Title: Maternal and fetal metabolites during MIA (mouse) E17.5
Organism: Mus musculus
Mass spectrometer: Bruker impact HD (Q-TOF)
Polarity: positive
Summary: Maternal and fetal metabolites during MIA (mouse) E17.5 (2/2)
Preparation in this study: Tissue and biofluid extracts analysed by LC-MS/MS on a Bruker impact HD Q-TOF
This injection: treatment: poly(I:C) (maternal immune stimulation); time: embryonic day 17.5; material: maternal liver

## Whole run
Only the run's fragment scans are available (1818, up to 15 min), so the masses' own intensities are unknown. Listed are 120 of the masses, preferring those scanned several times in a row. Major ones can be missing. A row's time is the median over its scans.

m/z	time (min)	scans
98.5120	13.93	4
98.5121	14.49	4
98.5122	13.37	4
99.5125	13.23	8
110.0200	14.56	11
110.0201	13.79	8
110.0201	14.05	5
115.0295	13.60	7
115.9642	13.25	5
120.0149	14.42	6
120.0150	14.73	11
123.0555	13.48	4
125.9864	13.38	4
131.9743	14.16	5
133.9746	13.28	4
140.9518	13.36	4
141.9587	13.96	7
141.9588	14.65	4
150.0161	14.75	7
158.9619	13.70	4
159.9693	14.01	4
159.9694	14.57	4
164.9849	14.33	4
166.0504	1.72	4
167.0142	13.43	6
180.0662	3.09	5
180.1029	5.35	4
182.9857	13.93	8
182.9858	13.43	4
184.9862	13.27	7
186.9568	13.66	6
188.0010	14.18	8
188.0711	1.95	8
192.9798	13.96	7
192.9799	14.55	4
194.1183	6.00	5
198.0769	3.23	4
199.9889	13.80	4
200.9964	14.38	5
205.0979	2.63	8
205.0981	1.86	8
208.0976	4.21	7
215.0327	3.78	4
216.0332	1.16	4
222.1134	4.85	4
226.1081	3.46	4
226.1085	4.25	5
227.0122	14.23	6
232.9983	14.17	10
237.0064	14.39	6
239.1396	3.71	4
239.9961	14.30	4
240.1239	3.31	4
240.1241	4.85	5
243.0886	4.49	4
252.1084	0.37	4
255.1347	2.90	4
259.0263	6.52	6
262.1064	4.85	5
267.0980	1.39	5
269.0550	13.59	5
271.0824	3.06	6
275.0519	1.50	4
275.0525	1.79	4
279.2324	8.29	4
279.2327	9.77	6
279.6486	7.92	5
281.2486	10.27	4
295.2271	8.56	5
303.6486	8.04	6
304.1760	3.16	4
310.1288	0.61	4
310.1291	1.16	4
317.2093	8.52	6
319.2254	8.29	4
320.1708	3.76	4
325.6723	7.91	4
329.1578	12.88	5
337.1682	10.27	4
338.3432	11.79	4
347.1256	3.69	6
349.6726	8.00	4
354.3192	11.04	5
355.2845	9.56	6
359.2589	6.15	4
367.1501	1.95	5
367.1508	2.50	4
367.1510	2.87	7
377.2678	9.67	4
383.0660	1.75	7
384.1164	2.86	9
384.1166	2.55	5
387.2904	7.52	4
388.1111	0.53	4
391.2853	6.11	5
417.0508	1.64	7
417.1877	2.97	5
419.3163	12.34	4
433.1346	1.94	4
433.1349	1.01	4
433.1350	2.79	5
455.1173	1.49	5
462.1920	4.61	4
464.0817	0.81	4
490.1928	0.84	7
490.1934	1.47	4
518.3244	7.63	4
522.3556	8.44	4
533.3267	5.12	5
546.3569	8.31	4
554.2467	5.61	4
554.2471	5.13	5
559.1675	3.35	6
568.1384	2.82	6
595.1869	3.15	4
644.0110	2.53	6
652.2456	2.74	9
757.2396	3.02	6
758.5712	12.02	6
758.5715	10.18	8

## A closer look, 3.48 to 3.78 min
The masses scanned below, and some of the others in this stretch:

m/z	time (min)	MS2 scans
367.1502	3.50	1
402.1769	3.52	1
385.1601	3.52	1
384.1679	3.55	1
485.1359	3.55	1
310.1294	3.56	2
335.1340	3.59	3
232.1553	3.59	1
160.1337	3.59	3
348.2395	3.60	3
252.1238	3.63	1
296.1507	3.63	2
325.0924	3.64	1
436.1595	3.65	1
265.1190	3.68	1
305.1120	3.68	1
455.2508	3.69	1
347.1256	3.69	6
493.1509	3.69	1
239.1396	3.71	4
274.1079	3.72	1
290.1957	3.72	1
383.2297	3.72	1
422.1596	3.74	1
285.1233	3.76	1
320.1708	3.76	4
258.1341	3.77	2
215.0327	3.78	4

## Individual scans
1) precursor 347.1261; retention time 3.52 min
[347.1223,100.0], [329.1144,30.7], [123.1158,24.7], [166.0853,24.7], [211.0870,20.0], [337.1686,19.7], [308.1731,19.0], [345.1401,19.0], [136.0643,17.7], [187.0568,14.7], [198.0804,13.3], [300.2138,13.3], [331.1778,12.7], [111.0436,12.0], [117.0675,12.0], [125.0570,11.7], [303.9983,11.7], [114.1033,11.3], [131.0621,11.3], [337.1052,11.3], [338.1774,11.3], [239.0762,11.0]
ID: Ion formula probably C17H19N2O6+. This scan alone may not settle the call.

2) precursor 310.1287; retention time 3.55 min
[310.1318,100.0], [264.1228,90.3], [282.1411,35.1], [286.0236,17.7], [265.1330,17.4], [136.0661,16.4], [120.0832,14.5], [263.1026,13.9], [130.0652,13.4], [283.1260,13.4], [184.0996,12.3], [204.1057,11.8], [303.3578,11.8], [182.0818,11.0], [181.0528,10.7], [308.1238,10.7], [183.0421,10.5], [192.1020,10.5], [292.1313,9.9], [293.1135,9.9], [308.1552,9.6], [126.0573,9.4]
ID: Neutral losses: CH2O2 to 264.1228, C6H12O6 to 130.0652. By mass alone: 130.0652 C9H8N+.

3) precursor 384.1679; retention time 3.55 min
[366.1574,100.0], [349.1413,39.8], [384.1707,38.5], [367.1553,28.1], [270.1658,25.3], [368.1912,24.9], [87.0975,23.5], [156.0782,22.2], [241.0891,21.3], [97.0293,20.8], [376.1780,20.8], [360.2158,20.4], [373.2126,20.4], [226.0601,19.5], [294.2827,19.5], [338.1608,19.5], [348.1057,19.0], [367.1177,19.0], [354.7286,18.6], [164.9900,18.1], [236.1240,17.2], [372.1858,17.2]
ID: Neutral losses: H2O to 366.1574, CH2O2 to 338.1608. By mass alone: 97.0293 C5H5O2+.

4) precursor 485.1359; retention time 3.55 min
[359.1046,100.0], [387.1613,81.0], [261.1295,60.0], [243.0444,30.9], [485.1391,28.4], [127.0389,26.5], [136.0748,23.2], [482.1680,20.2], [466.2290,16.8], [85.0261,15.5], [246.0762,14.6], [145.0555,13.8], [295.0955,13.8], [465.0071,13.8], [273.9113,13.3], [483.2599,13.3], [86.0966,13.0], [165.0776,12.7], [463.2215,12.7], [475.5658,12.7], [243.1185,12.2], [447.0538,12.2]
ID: Neutral losses: H3PO4 to 387.1613. By mass alone: 86.0966 C5H12N+.

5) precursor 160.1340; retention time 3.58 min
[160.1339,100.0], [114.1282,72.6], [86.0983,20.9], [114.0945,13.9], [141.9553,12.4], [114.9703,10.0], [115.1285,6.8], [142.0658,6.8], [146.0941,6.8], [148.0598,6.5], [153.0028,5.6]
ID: Composition C8H18NO2+; not identified further. This scan alone may not settle the call. Estimated probability 0.97.
Peak assignments: 114.1282 = C7H16N+ loss of CH2O2; 160.1339 = C8H18NO2+ precursor

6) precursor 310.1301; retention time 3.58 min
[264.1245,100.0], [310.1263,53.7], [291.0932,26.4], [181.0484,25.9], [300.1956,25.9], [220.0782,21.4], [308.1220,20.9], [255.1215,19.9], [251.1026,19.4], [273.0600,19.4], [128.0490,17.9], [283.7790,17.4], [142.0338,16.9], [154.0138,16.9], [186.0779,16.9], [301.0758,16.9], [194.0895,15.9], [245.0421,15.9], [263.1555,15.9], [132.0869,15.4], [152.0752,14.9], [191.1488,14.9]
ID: Neutral losses: CH2O2 to 264.1245. By mass alone: 154.0138 C6H4NO4+.

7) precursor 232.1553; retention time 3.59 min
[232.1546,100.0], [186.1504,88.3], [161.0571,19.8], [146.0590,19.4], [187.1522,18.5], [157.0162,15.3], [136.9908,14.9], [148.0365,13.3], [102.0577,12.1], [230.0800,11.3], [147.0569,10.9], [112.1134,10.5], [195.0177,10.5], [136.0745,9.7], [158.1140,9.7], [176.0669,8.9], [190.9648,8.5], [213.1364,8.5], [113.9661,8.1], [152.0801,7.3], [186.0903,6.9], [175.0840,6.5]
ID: Ion formula probably C11H22NO4+.

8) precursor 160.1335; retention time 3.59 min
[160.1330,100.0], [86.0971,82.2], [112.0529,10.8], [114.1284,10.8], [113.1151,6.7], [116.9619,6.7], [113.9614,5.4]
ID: Composition C8H18NO2+; not identified further. Estimated probability 0.99.
Peak assignments: 86.0971 = C5H12N+ loss of C3H6O2; 114.1284 = C7H16N+ loss of CH2O2; 160.1330 = C8H18NO2+ precursor

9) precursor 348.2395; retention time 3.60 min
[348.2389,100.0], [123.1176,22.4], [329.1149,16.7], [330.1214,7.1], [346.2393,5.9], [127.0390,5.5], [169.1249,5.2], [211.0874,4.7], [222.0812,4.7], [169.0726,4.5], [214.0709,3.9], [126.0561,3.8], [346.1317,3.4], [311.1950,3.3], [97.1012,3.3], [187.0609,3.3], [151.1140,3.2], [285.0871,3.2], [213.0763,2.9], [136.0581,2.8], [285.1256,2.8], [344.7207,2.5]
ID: By mass alone: 126.0561 C6H8NO2+, 123.1176 C9H15+, 97.1012 C7H13+.

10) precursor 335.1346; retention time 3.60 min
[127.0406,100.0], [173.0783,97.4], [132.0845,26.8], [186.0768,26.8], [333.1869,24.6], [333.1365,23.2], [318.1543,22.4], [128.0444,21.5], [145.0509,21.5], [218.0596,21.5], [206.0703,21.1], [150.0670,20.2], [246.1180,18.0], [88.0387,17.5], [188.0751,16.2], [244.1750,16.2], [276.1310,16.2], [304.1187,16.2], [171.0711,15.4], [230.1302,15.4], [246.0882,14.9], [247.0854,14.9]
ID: By mass alone: 88.0387 C3H6NO2+.

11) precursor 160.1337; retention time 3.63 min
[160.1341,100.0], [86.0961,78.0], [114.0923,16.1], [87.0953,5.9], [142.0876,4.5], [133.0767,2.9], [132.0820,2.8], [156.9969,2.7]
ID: Composition C8H18NO2+; not identified further. Estimated probability 1.00. Likely class: Carboxylic acids and derivatives.
Peak assignments: 86.0961 = C5H12N+ loss of C3H6O2; 114.0923 = C6H12NO+ loss of C2H6O; 160.1341 = C8H18NO2+ precursor

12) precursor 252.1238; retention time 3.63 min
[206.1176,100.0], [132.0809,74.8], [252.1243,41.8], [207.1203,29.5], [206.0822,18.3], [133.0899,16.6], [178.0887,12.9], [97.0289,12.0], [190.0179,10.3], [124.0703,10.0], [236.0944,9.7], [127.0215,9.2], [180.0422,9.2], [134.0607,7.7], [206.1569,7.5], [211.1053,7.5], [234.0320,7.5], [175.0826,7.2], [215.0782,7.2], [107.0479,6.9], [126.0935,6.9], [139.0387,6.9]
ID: Ion C13H18NO4+, likely [M+H]+ of C13H17NO4; structure open. Estimated probability 0.82.
Peak assignments: 97.0289 = C5H5O2+; 132.0809 = C9H10N+; 134.0607 = C8H8NO+; 139.0387 = C7H7O3+; 206.0822 = C11H12NO3+ loss of C2H6O; 206.1176 = C12H16NO2+ loss of CH2O2; 252.1243 = C13H18NO4+ precursor

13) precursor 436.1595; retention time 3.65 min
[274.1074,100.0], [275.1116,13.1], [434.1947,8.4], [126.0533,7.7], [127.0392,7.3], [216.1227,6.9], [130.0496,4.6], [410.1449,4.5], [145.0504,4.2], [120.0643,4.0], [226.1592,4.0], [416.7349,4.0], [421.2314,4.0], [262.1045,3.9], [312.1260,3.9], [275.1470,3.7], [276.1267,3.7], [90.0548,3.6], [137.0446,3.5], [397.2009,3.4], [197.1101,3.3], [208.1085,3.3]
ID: Ion formula probably C21H26NO9+. Estimated probability 0.88.
Peak assignments: 127.0392 = C6H7O3+; 130.0496 = C5H8NO3+; 145.0504 = C6H9O4+; 216.1227 = C10H18NO4+; 226.1592 = C16H20N+; 274.1074 = C15H16NO4+; 410.1449 = C19H24NO9+ loss of C2H2

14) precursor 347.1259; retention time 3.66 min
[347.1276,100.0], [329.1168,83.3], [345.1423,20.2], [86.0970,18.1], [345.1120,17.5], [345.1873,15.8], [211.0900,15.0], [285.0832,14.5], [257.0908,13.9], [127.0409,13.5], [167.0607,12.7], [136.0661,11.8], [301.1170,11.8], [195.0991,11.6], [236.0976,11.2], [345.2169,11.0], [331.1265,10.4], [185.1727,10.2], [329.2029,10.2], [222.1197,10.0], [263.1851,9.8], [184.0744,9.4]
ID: Ion formula probably C17H19N2O6+. This scan alone may not settle the call.

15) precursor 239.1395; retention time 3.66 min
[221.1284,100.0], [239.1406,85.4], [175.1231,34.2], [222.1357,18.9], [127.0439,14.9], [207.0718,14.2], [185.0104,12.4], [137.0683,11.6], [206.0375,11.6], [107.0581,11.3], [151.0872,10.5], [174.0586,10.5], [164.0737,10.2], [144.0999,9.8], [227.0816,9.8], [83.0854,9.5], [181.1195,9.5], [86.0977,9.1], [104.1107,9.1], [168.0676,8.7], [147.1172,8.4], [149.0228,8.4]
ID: Ion formula probably C12H19N2O3+. Estimated probability 0.52.
Peak assignments: 83.0854 = C6H11+; 86.0977 = C5H12N+; 147.1172 = C11H15+ loss of CH4N2O3; 151.0872 = C8H11N2O+ loss of C4H8O2; 175.1231 = C11H15N2+ loss of CH2O2 + H2O; 221.1284 = C12H17N2O2+ loss of H2O; 239.1406 = C12H19N2O3+ precursor

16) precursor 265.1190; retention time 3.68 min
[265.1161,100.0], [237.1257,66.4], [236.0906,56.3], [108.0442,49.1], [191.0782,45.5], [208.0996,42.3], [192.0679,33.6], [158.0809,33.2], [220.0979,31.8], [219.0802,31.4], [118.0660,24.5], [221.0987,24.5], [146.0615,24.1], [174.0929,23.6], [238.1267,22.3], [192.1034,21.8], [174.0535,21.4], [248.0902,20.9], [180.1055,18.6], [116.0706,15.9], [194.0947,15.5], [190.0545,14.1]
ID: Neutral losses: CO to 237.1257, CH3NO to 220.0979. Formula candidates: C13H17N2O4+, score 0.86. The first would be C13H16N2O4 as [M+H]+. If C13H17N2O4+: assigned ions: 248.0902 C13H14NO4+, 237.1257 C12H17N2O3+, 236.0906 C12H14NO4+, 220.0979 C12H14NO3+, 192.1034 C11H14NO2+, 174.0929 C11H12NO+, 158.0809 C7H12NO3+, 146.0615 C9H8NO+, 118.0660 C8H8N+, 116.0706 C5H10NO2+, 108.0442 C6H6NO+.

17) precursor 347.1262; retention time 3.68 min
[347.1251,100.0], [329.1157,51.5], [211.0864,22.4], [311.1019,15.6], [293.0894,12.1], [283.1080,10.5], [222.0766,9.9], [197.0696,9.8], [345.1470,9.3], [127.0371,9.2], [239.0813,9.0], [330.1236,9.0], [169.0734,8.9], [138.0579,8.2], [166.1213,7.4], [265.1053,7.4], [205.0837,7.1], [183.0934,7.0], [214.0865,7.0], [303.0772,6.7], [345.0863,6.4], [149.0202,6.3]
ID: Neutral losses: H2O to 329.1157.

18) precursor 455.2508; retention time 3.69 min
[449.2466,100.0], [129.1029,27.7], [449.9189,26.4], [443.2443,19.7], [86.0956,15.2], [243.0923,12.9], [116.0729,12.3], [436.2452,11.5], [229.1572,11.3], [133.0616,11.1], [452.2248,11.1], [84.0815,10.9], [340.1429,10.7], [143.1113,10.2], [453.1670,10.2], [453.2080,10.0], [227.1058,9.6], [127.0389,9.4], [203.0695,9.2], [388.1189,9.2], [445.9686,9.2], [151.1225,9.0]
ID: By mass alone: 86.0956 C5H12N+, 84.0815 C5H10N+. Often a marker: 86.0956 (leucine or isoleucine immonium); isomers are possible.

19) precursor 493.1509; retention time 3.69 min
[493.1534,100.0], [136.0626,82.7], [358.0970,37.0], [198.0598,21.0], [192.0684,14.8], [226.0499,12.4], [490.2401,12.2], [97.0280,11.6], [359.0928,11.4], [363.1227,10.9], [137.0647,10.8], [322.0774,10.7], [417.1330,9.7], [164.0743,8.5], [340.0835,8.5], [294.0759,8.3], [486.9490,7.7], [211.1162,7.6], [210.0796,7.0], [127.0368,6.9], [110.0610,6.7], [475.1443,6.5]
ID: By mass alone: 110.0610 C6H8NO+.

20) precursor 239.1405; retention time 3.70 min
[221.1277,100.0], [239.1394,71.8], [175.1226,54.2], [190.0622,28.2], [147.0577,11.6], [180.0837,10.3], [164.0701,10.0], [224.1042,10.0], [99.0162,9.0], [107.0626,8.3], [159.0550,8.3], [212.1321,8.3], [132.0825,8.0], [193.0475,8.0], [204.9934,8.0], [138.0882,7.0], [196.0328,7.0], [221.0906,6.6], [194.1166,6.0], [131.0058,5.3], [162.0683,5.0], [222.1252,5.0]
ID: Ion formula probably C12H19N2O3+. This scan alone may not settle the call. Estimated probability 0.87.
Peak assignments: 159.0550 = C9H7N2O+; 164.0701 = C9H10NO2+ loss of C3H9NO; 175.1226 = C11H15N2+ loss of CH2O2 + H2O; 194.1166 = C11H16NO2+ loss of CH3NO; 221.1277 = C12H17N2O2+ loss of H2O; 239.1394 = C12H19N2O3+ precursor

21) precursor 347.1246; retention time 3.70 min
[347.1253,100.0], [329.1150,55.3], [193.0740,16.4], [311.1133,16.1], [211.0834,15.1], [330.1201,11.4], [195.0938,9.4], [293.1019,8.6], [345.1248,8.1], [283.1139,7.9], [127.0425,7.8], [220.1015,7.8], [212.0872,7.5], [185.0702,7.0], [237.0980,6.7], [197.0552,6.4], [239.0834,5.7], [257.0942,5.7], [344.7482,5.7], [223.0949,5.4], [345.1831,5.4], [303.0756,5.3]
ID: Neutral losses: H2O to 329.1150, C6H10O5 to 185.0702.

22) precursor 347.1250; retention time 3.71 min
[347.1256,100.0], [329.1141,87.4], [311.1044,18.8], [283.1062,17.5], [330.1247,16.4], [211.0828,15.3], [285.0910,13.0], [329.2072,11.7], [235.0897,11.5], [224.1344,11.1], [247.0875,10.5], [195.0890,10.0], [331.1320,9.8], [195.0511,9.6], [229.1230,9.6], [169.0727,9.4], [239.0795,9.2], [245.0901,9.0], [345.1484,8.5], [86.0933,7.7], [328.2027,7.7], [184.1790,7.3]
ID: Ion formula probably C17H19N2O6+. Estimated probability 0.57.
Peak assignments: 229.1230 = C15H17O2+; 247.0875 = C16H11N2O+; 311.1044 = C17H15N2O4+ loss of 2 H2O; 329.1141 = C17H17N2O5+ loss of H2O; 347.1256 = C17H19N2O6+ precursor

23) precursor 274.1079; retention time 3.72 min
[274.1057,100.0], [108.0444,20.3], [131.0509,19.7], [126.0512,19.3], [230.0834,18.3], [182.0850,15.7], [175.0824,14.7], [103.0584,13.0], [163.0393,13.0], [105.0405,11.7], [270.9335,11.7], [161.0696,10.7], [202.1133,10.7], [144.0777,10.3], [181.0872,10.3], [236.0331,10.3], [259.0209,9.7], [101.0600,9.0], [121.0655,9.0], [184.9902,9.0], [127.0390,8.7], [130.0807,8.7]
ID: Ion formula probably C15H16NO4+.

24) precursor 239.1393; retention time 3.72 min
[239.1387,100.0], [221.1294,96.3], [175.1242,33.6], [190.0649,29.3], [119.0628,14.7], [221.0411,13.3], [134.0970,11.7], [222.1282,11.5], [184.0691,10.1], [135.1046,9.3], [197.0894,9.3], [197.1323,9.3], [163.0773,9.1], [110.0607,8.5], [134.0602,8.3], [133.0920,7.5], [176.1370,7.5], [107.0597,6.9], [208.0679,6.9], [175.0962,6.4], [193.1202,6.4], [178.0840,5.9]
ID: Ion formula probably C12H19N2O3+. Estimated probability 0.61.
Peak assignments: 107.0597 = C6H7N2+; 110.0607 = C6H8NO+; 134.0602 = C8H8NO+; 134.0970 = C9H12N+; 175.1242 = C11H15N2+ loss of CH2O2 + H2O; 221.1294 = C12H17N2O2+ loss of H2O; 239.1387 = C12H19N2O3+ precursor

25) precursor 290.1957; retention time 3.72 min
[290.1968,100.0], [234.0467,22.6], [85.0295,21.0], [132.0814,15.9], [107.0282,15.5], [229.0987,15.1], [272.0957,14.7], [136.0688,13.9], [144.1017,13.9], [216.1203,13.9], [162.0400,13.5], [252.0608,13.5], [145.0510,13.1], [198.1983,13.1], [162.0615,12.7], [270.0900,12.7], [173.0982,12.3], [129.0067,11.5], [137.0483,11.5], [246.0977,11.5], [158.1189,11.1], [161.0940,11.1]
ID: CAR 7:0;O, C14H27NO5, [M+H]+; acylcarnitine by its class-specific fragments.
Peak assignments: 85.0295 = C4H5O2+; 132.0814 = C9H10N+; 144.1017 = C7H14NO2+; 145.0510 = C6H9O4+; 158.1189 = C8H16NO2+; 162.0400 = C5H8NO5+; 290.1968 = C14H28NO5+ precursor

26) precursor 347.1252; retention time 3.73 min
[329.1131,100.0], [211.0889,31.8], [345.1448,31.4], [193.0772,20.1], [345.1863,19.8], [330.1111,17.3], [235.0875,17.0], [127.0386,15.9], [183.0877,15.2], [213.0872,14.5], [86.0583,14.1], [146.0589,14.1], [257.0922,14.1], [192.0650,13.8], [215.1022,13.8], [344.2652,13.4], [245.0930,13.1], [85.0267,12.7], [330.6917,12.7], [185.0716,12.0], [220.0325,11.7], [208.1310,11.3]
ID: Neutral losses: H2O to 329.1131, C6H10O5 to 185.0716.

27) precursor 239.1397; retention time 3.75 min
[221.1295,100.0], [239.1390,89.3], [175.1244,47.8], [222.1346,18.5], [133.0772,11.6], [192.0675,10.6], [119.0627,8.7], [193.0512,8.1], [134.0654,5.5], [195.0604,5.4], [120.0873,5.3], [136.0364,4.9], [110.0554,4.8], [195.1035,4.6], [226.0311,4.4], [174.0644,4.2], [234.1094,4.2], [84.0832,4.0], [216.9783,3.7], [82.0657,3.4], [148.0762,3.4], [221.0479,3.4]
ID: Ion formula probably C12H19N2O3+. Estimated probability 0.55.
Peak assignments: 133.0772 = C8H9N2+; 175.1244 = C11H15N2+ loss of CH2O2 + H2O; 195.1035 = C11H15O3+ loss of CH4N2; 221.1295 = C12H17N2O2+ loss of H2O; 239.1390 = C12H19N2O3+ precursor

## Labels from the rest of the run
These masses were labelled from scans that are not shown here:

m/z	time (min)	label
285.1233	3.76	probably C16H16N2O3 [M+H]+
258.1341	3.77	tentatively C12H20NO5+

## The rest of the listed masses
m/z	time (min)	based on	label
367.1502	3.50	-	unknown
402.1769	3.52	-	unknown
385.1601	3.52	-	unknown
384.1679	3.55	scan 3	unknown
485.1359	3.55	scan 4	unknown
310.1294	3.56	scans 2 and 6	unknown
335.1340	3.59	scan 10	unknown
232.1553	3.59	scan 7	tentatively C11H22NO4+
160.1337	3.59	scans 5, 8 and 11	probably C8H18NO2+
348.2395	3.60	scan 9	unknown
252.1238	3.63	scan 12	probably C13H17NO4 [M+H]+
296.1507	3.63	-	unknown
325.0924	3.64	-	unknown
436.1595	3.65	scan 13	tentatively C21H26NO9+
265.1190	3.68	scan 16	unknown
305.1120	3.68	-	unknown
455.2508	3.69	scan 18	unknown
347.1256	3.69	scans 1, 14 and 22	tentatively C17H19N2O6+
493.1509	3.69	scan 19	unknown
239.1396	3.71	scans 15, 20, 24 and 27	tentatively C12H19N2O3+
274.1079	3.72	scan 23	tentatively C15H16NO4+
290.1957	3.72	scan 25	CAR 7:0;O, C14H27NO5 [M+H]+
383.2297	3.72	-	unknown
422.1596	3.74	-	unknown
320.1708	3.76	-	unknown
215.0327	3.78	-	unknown